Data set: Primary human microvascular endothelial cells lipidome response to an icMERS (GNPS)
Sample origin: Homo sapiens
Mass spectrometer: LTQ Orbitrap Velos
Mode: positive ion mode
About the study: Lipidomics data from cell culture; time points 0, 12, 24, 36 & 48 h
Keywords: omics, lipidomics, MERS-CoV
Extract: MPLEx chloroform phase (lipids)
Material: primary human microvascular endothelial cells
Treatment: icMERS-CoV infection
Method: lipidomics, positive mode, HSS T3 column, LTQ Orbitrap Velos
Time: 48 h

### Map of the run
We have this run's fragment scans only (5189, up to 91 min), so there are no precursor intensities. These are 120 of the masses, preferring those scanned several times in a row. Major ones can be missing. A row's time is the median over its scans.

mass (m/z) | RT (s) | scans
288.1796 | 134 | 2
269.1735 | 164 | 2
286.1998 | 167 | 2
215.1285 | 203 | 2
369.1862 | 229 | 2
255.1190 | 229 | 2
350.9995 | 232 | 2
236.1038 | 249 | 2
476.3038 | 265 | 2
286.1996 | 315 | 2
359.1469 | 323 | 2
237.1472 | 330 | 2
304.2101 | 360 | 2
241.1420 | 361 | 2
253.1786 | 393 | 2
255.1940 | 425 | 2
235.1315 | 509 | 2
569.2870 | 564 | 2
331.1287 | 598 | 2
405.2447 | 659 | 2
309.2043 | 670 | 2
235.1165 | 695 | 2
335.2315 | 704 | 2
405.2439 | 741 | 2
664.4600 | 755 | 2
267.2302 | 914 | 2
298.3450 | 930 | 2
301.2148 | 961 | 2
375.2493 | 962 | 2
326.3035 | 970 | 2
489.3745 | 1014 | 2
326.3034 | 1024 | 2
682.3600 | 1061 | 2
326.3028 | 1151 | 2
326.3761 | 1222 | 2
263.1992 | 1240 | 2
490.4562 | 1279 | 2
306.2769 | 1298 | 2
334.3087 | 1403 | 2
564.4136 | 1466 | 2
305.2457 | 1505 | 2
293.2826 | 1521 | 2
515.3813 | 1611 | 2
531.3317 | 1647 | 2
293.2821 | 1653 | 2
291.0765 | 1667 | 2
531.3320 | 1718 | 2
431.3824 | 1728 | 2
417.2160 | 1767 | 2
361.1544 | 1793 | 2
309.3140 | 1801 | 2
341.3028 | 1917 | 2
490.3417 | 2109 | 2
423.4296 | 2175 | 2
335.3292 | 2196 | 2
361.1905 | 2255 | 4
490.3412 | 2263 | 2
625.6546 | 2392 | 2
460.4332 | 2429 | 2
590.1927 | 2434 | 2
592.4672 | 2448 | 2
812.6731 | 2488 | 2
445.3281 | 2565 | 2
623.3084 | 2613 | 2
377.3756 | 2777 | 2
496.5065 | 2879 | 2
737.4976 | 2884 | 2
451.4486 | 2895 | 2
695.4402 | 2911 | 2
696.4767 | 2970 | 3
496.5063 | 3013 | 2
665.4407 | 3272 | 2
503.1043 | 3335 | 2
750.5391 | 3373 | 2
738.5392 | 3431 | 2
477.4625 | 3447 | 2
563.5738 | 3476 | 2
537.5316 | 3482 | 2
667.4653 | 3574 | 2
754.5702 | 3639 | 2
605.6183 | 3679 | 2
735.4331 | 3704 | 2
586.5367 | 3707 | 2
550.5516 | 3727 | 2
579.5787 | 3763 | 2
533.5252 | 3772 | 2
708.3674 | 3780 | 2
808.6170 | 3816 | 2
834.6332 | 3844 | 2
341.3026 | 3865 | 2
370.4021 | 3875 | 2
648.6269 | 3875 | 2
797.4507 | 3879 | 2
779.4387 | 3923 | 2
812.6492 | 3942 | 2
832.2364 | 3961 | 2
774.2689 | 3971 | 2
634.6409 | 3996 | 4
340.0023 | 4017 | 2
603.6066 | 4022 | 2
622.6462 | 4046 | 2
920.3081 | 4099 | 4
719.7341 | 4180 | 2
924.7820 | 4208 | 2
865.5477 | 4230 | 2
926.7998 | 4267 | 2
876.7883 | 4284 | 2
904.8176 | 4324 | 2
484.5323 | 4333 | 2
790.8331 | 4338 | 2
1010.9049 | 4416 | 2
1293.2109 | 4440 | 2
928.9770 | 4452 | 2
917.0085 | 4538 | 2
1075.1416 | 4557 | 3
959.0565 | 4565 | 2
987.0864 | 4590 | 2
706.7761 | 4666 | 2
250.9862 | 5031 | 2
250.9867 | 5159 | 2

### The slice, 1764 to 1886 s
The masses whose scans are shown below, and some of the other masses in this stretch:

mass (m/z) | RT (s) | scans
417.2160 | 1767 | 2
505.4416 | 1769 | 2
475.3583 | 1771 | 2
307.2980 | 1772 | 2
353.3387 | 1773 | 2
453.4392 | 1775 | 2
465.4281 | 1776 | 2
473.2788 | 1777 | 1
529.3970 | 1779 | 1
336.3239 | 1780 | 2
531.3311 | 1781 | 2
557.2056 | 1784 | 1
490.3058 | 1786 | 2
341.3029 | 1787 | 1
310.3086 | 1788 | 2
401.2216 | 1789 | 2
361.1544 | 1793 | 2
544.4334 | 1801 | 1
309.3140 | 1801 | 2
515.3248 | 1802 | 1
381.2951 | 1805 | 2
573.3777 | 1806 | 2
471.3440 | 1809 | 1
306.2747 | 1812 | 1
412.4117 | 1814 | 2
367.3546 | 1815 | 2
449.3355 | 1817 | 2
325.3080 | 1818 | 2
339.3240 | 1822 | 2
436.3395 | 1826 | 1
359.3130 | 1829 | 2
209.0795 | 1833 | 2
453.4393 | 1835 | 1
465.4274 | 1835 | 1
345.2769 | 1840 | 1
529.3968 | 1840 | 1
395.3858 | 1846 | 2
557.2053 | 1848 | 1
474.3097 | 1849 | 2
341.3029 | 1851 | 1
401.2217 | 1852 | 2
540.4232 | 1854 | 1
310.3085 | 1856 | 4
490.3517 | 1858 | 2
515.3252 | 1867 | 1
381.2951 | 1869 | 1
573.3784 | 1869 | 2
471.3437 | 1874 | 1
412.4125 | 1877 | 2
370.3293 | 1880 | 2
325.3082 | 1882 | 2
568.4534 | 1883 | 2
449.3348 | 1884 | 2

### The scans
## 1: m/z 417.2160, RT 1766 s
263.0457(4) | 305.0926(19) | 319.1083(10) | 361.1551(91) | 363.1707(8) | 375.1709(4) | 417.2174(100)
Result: Mass differences fit C4H8 to 361.1551. Ranked ion formulas (unconfirmed): C24H34O4P+ 0.52. Top candidate: [M+H]+ of C24H33O4P. Assuming C24H34O4P+: assigned ions: 375.1709 C21H28O4P+, 363.1707 C20H28O4P+, 361.1551 C20H26O4P+, 319.1083 C17H20O4P+, 305.0926 C16H18O4P+, 263.0457 C13H12O4P+.

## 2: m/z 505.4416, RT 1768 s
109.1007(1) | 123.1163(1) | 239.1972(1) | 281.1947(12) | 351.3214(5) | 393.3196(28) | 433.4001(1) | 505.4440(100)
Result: Ranked ion formulas (unconfirmed): C29H61O6+ 0.33.

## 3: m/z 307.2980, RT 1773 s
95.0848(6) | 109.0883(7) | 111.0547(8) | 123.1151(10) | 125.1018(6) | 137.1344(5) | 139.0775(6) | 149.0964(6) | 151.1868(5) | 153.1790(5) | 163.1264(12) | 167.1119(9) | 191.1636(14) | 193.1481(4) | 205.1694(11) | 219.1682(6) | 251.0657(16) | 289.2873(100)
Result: Tentative composition C21H39O+.
Candidates for C21H38O [M+H]+, with the chance of each: 2-[(Z)-pent-2-enyl]-3-[(Z)-tetradec-2-enyl]oxirane, CCC=CCC1OC1CC=CCCCCCCCCCCC (0.05); henicos-4-en-1-yn-3-ol, C#CC(O)C=CCCCCCCCCCCCCCCCC (0.03); CC1CCC(CC2CCC(CC3CCC(O)CC3)CC2)CC1 (0.03); something else (0.89)
Assigned peaks: 289.2873: C21H37+ loss of H2O; 95.0848: C7H11+

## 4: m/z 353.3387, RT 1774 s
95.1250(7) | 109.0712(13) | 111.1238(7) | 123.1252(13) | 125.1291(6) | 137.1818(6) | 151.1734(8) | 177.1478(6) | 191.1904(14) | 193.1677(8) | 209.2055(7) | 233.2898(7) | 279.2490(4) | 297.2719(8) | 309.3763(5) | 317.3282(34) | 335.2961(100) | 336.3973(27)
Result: The ion is C23H45O2+. A better scan would help confirm this. Some main peaks are unassigned, so the spectrum may be mixed.

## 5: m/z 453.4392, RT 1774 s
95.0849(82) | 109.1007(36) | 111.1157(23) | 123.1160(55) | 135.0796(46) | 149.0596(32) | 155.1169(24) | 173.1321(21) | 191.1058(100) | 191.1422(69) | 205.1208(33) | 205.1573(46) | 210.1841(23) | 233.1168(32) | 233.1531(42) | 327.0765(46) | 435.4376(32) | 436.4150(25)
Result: C28H57N2O2+; most likely C28H56N2O2 as [M+H]+. No structure assigned. A better scan would help confirm this.
Assigned peaks: 436.4150: C28H54NO2+ loss of NH3; 210.1841: C13H24NO+; 205.1573: C14H21O+; 191.1422: C13H19O+; 173.1321: C13H17+; 155.1169: C8H15N2O+; 135.0796: C9H11O+; 123.1160: C9H15+; 111.1157: C8H15+; 109.1007: C8H13+; 95.0849: C7H11+

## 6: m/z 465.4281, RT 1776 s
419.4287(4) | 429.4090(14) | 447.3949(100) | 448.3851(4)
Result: The ion is C30H57O3+. A better scan would help confirm this. Some main peaks are unassigned, so the spectrum may be mixed.

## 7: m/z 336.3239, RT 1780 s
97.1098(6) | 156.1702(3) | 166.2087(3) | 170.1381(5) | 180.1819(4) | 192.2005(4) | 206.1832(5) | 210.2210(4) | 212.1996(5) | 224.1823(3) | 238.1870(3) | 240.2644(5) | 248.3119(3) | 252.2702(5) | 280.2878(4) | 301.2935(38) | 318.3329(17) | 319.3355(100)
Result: The ion is C22H42NO+. A better scan would help confirm this. Some main peaks are unassigned, so the spectrum may be mixed.

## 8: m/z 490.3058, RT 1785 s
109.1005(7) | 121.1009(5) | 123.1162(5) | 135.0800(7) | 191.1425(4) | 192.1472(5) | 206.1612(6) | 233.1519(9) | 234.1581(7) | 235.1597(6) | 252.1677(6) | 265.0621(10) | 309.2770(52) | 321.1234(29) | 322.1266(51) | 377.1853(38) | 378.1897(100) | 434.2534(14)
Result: By mass alone: 135.0800 C9H11O+, 123.1162 C9H15+, 109.1005 C8H13+.

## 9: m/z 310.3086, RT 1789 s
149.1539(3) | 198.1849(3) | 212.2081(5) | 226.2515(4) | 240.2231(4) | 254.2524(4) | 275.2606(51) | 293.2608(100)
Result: Tentative composition C20H40NO+. Some main peaks are unassigned, so the spectrum may be mixed.

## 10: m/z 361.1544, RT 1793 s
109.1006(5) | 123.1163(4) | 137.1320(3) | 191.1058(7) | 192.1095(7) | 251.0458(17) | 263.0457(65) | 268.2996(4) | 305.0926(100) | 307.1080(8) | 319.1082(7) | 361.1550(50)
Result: Mass differences fit C4H8 to 305.0926. Ranked ion formulas (unconfirmed): C20H26O4P+ 0.69; C21H26ClO3+ 0.21. Top candidate: [M+H]+ of C20H25O4P. Assuming C20H26O4P+: peaks explained: 319.1082 C17H20O4P+, 307.1080 C16H20O4P+, 305.0926 C16H18O4P+, 263.0457 C13H12O4P+, 251.0458 C12H12O4P+, 123.1163 C9H15+, 109.1006 C8H13+.

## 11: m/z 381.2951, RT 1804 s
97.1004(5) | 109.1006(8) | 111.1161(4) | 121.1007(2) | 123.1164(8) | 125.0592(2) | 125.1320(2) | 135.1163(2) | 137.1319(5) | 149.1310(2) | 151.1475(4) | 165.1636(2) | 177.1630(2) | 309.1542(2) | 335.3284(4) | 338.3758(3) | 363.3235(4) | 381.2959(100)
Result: Tentative composition C21H42NaO4+.
Assigned peaks: 381.2959: C21H42NaO4+ precursor; 177.1630: C13H21+; 165.1636: C12H21+; 151.1475: C11H19+; 149.1310: C11H17+; 137.1319: C10H17+; 135.1163: C10H15+; 125.1320: C9H17+; 125.0592: C7H9O2+; 123.1164: C9H15+; 121.1007: C9H13+; 111.1161: C8H15+; 109.1006: C8H13+; 97.1004: C7H13+

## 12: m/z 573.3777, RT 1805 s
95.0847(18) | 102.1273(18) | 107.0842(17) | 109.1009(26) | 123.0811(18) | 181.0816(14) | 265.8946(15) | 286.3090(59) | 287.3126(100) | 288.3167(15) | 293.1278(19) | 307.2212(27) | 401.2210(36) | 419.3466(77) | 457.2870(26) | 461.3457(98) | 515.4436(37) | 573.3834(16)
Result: By mass alone: 109.1009 C8H13+, 102.1273 C6H16N+, 95.0847 C7H11+.

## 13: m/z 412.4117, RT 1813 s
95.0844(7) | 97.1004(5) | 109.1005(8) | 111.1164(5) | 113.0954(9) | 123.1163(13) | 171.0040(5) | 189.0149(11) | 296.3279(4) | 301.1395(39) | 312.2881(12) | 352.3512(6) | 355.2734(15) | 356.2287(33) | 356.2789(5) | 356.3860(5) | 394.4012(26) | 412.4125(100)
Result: Tentative composition C26H54NO2+. A better scan would help confirm this.

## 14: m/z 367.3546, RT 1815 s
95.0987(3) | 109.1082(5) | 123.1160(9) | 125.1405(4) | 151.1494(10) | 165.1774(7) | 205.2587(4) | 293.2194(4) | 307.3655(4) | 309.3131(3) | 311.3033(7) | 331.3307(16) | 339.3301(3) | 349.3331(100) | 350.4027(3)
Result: Tentative composition C24H47O2+. Some main peaks are unassigned, so the spectrum may be mixed.

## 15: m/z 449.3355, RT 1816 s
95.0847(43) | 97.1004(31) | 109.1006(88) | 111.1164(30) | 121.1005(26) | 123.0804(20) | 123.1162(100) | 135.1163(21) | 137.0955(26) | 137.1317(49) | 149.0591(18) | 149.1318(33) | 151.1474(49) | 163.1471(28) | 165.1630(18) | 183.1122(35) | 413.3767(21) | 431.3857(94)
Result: By mass alone: 165.1630 C12H21+, 163.1471 C12H19+, 151.1474 C11H19+, 149.1318 C11H17+, 137.1317 C10H17+, 137.0955 C9H13O+, 135.1163 C10H15+, 123.1162 C9H15+, 123.0804 C8H11O+, 121.1005 C9H13+, 111.1164 C8H15+, 109.1006 C8H13+, 97.1004 C7H13+, 95.0847 C7H11+.

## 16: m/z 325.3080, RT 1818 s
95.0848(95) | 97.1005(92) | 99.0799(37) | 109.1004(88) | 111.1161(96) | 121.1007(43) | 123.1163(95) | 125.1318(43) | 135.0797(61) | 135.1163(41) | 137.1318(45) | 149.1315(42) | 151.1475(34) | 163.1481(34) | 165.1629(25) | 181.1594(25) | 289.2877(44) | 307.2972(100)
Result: C21H41O2+; most likely C21H40O2 as [M+H]+. No structure assigned.
Assigned peaks: 307.2972: C21H39O+ loss of H2O; 289.2877: C21H37+ loss of 2 H2O; 165.1629: C12H21+; 163.1481: C12H19+; 151.1475: C11H19+; 149.1315: C11H17+; 137.1318: C10H17+; 135.1163: C10H15+; 125.1318: C9H17+; 123.1163: C9H15+; 121.1007: C9H13+; 111.1161: C8H15+; 109.1004: C8H13+; 99.0799: C6H11O+; 97.1005: C7H13+; 95.0848: C7H11+

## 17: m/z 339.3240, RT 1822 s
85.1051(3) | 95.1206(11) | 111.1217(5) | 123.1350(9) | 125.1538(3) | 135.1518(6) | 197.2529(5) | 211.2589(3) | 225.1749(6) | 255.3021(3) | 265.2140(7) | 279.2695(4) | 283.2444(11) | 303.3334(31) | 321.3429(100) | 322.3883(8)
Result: Tentative composition C22H43O2+. Some main peaks are unassigned, so the spectrum may be mixed.

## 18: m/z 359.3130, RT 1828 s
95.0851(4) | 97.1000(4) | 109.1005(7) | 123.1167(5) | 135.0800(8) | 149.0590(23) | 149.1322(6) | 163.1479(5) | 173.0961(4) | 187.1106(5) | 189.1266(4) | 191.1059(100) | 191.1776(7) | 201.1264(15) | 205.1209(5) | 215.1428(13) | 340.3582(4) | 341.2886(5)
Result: Tentative composition C21H43O4+. This ion alone may not settle the call.

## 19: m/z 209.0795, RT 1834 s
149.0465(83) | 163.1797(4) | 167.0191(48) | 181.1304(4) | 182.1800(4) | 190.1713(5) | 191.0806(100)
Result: The ion is C11H13O4+. A better scan would help confirm this. Some main peaks are unassigned, so the spectrum may be mixed.

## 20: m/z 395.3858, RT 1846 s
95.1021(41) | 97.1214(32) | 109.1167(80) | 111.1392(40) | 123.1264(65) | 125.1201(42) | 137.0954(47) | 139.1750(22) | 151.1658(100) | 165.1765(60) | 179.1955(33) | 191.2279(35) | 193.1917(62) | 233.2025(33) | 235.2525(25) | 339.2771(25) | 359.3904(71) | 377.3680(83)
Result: The ion is C26H51O2+. A better scan would help confirm this. Some main peaks are unassigned, so the spectrum may be mixed.

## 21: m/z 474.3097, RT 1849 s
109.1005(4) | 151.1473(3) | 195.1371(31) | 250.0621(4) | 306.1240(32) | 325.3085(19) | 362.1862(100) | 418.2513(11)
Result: Ranked ion formulas (unconfirmed): C28H45NO3P+ 0.16.

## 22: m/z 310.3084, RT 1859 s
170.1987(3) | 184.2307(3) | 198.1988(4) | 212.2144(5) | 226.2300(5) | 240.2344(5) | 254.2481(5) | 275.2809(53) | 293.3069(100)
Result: Tentative composition C20H40NO+.

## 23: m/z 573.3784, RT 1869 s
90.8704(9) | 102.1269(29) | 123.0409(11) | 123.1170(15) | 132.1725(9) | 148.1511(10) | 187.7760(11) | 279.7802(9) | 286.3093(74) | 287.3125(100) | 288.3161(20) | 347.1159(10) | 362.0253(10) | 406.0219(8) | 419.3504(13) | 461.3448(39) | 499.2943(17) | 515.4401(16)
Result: By mass alone: 123.1170 C9H15+, 102.1269 C6H16N+.

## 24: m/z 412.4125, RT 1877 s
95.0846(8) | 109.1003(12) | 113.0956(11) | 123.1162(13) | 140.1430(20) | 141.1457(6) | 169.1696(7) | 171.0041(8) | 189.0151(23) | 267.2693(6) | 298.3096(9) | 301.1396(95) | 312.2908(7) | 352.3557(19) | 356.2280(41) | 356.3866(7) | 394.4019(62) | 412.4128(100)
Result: Tentative composition C26H54NO2+. A better scan would help confirm this.

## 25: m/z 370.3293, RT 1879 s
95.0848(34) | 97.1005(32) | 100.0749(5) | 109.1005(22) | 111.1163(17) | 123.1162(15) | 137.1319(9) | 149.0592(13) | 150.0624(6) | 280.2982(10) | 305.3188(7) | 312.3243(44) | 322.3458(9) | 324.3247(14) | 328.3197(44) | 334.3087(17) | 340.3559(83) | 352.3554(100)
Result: C22H44NO3+; most likely C22H43NO3 as [M+H]+. No structure assigned.
Assigned peaks: 334.3087: C22H40NO+ loss of 2 H2O; 328.3197: C20H42NO2+ loss of C2H2O; 324.3247: C21H42NO+ loss of CH2O2; 312.3243: C20H42NO+ loss of C2H2O2; 280.2982: C19H38N+ loss of C3H6O3; 137.1319: C10H17+; 123.1162: C9H15+; 111.1163: C8H15+; 109.1005: C8H13+; 100.0749: C5H10NO+; 97.1005: C7H13+; 95.0848: C7H11+

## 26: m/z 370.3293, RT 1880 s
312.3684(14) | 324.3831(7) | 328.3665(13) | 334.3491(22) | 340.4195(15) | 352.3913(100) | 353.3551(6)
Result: Tentative composition C22H44NO3+. A better scan would help confirm this. Some main peaks are unassigned, so the spectrum may be mixed.

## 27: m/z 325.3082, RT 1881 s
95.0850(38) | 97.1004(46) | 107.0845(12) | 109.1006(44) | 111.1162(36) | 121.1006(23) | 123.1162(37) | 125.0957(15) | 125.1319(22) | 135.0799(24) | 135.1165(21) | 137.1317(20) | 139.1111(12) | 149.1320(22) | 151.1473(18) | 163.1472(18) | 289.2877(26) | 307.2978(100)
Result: C21H41O2+; most likely C21H40O2 as [M+H]+. No structure assigned. Likely class: Fatty Acyls.
Assigned peaks: 307.2978: C21H39O+ loss of H2O; 289.2877: C21H37+ loss of 2 H2O; 163.1472: C12H19+; 151.1473: C11H19+; 149.1320: C11H17+; 139.1111: C9H15O+; 137.1317: C10H17+; 135.1165: C10H15+; 125.1319: C9H17+; 125.0957: C8H13O+; 123.1162: C9H15+; 121.1006: C9H13+; 111.1162: C8H15+; 109.1006: C8H13+; 107.0845: C8H11+; 97.1004: C7H13+; 95.0850: C7H11+

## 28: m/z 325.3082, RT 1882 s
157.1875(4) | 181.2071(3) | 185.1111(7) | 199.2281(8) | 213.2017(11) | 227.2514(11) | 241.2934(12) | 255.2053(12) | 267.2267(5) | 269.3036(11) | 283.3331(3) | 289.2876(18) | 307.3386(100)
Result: The ion is C21H41O2+. A better scan would help confirm this. Some main peaks are unassigned, so the spectrum may be mixed.

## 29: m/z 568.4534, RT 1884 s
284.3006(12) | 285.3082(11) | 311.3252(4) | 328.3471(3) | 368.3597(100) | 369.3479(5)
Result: Tentative composition C33H62NO6+. A better scan would help confirm this. Some main peaks are unassigned, so the spectrum may be mixed.

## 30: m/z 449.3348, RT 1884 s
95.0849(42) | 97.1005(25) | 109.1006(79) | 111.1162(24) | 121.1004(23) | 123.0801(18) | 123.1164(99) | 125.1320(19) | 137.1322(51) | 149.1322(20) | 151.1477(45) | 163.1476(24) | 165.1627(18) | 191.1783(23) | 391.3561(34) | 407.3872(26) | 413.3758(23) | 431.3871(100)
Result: By mass alone: 165.1627 C12H21+, 163.1476 C12H19+, 151.1477 C11H19+, 149.1322 C11H17+, 137.1322 C10H17+, 125.1320 C9H17+, 123.1164 C9H15+, 123.0801 C8H11O+, 121.1004 C9H13+, 111.1162 C8H15+, 109.1006 C8H13+, 97.1005 C7H13+, 95.0849 C7H11+.

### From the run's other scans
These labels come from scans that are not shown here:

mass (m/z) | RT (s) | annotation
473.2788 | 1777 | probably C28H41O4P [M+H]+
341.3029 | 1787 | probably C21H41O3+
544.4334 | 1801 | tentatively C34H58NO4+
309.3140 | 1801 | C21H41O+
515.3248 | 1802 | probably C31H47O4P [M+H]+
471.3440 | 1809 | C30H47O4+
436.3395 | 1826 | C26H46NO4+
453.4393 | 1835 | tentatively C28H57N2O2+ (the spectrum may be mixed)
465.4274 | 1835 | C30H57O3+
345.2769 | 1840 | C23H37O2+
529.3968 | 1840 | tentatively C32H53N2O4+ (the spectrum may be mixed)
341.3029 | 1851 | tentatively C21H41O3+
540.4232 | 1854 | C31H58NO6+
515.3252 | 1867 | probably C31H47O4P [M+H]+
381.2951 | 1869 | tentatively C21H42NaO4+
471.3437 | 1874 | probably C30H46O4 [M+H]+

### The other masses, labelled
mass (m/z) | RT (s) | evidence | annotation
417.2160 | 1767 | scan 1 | not assigned
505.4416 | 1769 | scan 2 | not assigned
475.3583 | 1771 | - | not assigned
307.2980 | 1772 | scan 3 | tentatively C21H39O+
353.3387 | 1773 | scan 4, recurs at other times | probably C23H45O2+ (the spectrum may be mixed) (perhaps background, or a peak's tail)
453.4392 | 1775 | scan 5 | probably C28H56N2O2 [M+H]+
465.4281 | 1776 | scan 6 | probably C30H57O3+ (the spectrum may be mixed)
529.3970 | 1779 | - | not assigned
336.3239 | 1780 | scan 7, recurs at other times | probably C22H42NO+ (the spectrum may be mixed) (perhaps background, or a peak's tail)
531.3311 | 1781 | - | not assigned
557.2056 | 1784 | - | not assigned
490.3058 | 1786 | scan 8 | not assigned
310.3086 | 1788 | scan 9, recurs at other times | tentatively C20H40NO+ (the spectrum may be mixed) (perhaps background, or a peak's tail)
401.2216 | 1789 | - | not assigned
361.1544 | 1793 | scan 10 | not assigned
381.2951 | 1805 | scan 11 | tentatively C21H42NaO4+
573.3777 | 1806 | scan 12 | not assigned
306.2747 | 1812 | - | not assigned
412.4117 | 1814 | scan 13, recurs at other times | tentatively C26H54NO2+ (perhaps background, or a peak's tail)
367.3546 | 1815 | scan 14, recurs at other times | tentatively C24H47O2+ (the spectrum may be mixed) (perhaps background, or a peak's tail)
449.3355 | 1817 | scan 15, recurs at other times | not assigned (perhaps background, or a peak's tail)
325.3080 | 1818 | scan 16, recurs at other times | probably C21H40O2 [M+H]+ (perhaps background, or a peak's tail)
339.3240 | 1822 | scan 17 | tentatively C22H43O2+ (the spectrum may be mixed)
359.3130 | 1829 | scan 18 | tentatively C21H43O4+
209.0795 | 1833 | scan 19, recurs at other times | probably C11H13O4+ (the spectrum may be mixed) (perhaps background, or a peak's tail)
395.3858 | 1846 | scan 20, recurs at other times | probably C26H51O2+ (the spectrum may be mixed) (perhaps background, or a peak's tail)
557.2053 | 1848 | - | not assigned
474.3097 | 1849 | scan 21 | not assigned
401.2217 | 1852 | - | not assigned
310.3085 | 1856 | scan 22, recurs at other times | tentatively C20H40NO+ (perhaps background, or a peak's tail)
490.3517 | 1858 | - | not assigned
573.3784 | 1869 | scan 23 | not assigned
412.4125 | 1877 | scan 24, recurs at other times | tentatively C26H54NO2+ (perhaps background, or a peak's tail)
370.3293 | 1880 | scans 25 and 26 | probably C22H43NO3 [M+H]+
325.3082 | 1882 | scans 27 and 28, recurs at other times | probably C21H40O2 [M+H]+ (perhaps background, or a peak's tail)
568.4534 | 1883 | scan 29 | tentatively C33H62NO6+ (the spectrum may be mixed)
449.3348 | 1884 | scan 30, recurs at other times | not assigned (perhaps background, or a peak's tail)